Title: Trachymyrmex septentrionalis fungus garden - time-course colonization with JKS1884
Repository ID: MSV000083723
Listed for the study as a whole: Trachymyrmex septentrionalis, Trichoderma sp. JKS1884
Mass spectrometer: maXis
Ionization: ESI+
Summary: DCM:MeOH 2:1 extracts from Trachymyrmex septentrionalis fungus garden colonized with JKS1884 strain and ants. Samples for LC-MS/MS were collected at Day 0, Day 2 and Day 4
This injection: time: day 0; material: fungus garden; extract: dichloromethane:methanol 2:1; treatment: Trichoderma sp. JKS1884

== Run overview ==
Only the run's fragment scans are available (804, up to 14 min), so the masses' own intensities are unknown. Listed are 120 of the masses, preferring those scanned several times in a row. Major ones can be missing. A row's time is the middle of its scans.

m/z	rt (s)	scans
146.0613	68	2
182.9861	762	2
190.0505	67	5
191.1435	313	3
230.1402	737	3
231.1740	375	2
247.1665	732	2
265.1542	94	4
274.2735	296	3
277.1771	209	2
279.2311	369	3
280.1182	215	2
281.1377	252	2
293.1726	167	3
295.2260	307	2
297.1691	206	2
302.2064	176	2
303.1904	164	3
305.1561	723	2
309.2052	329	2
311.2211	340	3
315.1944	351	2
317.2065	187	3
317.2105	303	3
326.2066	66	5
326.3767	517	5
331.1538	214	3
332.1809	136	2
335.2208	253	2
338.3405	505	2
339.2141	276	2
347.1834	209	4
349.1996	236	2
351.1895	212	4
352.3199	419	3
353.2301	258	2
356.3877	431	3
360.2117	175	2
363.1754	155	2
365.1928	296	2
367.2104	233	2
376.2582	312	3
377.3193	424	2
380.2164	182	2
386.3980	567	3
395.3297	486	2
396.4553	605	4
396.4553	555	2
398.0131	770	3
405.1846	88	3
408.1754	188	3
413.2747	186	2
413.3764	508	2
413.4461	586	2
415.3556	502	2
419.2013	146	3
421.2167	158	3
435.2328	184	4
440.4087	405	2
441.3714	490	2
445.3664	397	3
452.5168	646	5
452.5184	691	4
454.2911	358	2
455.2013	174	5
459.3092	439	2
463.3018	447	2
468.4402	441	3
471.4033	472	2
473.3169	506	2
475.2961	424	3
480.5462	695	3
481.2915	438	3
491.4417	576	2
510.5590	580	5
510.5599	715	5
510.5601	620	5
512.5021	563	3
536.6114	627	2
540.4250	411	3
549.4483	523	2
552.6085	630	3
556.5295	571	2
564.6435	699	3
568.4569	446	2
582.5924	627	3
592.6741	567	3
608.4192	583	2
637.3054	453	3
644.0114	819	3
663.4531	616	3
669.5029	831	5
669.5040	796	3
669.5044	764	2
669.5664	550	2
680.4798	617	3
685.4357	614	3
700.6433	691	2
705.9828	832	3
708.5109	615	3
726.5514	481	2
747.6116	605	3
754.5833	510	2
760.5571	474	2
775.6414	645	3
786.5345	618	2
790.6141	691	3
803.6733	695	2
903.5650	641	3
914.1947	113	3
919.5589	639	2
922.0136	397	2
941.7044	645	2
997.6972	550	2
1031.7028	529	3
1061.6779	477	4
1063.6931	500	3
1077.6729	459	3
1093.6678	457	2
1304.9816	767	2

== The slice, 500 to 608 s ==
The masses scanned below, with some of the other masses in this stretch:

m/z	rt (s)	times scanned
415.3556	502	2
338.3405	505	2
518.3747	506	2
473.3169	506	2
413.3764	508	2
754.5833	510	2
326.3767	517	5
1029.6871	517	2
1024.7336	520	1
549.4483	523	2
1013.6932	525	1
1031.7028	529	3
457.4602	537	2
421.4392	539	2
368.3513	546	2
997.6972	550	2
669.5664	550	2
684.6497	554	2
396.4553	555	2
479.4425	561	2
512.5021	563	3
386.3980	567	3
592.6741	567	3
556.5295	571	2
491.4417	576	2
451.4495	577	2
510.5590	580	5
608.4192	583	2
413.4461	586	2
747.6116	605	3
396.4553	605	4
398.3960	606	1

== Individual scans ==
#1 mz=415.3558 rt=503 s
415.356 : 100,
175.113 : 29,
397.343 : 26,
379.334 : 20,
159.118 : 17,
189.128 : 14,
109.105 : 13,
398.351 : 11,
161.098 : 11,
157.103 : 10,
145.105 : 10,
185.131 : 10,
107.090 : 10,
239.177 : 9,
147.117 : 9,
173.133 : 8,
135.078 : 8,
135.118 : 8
Fragments with one fitting formula: 173.133 C13H17+, 159.118 C12H15+, 135.118 C10H15+.

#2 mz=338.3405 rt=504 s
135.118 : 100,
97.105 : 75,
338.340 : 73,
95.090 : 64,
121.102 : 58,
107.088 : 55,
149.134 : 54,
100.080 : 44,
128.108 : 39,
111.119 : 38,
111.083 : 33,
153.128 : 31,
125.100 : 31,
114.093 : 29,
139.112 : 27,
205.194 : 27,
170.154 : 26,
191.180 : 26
Fragments with one fitting formula: 135.118 C10H15+, 121.102 C9H13+, 114.093 C6H12NO+.

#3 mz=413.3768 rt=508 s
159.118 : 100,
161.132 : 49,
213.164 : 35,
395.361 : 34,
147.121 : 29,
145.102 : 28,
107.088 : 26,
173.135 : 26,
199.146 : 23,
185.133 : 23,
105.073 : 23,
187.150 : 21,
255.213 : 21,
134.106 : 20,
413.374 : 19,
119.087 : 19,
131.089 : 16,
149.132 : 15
Ion formula C29H49O+; adduct and structure open.

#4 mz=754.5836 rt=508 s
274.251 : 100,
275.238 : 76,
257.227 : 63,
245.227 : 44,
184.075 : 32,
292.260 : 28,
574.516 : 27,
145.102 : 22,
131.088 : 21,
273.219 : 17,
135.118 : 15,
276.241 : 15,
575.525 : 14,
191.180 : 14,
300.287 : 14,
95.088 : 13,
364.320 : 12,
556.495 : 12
Fragments with one fitting formula: 145.102 C11H13+, 135.118 C10H15+.

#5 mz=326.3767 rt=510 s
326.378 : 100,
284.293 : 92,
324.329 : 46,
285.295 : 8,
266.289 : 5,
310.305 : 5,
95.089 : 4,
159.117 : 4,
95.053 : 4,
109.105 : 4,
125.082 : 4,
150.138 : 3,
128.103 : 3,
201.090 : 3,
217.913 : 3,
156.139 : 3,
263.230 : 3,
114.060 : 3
Ion formula probably C22H48N+. A better scan would help confirm this.

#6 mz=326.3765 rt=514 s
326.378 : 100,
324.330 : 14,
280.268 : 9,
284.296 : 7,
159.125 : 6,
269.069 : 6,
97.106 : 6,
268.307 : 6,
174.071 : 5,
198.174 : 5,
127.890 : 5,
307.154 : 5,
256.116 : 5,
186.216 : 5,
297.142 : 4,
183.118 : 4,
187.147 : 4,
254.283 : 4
Ion formula probably C22H48N+. A better scan would help confirm this.

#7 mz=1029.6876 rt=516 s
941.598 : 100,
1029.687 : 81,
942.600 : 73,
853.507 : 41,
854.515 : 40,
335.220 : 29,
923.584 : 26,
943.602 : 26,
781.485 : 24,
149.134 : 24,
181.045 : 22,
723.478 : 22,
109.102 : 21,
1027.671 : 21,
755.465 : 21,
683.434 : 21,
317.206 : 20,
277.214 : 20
Fragments with one fitting formula: 149.134 C11H17+, 109.102 C8H13+.

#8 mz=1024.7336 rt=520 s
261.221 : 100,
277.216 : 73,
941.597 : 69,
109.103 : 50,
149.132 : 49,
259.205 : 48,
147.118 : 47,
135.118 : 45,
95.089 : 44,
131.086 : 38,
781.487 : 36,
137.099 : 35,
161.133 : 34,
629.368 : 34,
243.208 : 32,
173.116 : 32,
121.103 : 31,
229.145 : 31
Fragments with one fitting formula: 161.133 C12H17+, 147.118 C11H15+, 135.118 C10H15+, 131.086 C10H11+, 121.103 C9H13+.

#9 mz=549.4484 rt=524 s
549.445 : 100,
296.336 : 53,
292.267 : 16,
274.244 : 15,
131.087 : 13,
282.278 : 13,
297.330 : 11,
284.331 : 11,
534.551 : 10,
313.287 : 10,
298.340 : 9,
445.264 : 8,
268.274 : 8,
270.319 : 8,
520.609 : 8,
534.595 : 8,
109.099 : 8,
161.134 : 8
Fragments with one fitting formula: 161.134 C12H17+, 131.087 C10H11+.

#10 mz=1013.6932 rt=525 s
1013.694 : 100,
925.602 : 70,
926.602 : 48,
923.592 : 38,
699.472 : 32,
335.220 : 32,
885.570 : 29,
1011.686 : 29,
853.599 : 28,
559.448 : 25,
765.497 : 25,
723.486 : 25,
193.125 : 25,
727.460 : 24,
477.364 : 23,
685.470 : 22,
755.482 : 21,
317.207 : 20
Unknown.

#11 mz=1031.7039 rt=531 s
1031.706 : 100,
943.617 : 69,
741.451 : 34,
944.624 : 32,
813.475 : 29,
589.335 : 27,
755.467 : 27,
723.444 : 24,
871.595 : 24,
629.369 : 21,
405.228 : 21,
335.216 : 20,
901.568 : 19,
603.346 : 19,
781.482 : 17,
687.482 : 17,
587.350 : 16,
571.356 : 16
Ion formula probably C61H101NaO9P+. Another ion of the same compound would help confirm this. Confidence 0.65.
Peak formulas, by exact mass:
- 871.595 C51H84O9P+
- 1031.706 precursor

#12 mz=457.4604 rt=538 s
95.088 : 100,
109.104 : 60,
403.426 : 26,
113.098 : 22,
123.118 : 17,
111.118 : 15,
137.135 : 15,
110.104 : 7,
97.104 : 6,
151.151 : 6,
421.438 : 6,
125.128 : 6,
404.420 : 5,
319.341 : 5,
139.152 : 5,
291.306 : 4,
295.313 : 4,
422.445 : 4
Ion formula probably C29H61O3+. Much of the strong signal is not assigned to this ion.

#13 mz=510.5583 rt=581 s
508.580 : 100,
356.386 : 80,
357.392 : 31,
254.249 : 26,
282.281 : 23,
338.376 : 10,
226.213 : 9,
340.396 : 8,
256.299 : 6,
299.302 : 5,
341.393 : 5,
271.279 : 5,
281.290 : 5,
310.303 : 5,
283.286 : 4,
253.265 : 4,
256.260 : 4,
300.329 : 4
Ion formula probably C34H72NO+. A better scan would help confirm this. Much of the strong signal is not assigned to this ion.

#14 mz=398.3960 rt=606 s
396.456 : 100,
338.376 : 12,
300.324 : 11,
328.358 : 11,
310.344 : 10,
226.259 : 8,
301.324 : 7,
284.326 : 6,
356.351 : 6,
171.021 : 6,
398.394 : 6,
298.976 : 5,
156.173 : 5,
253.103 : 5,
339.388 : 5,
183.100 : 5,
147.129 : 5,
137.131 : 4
Ion formula probably C25H52NO2+. A better scan would help confirm this. Much of the strong signal is not assigned to this ion.

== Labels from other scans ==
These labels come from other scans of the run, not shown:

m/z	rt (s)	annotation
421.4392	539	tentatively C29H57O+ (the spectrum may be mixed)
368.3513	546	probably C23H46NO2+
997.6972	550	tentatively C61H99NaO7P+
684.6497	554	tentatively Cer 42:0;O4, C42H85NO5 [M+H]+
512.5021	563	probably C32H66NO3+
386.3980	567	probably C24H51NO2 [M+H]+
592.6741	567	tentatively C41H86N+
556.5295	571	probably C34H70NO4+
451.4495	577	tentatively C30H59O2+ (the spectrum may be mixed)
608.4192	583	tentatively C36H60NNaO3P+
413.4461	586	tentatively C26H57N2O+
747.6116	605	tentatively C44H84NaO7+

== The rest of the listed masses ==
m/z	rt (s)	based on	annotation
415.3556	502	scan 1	not assigned
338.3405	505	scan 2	not assigned
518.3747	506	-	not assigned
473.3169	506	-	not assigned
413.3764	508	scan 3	probably C29H49O+
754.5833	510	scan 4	not assigned
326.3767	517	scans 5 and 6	tentatively C22H48N+
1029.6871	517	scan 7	not assigned
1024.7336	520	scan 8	not assigned
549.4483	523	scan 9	not assigned
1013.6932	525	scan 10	not assigned
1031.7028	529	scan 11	tentatively C61H101NaO9P+
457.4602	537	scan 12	tentatively C29H61O3+ (the spectrum may be mixed)
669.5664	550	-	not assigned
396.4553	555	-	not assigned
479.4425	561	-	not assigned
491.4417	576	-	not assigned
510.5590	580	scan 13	tentatively C34H72NO+ (the spectrum may be mixed)
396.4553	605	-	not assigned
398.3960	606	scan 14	tentatively C25H52NO2+ (the spectrum may be mixed)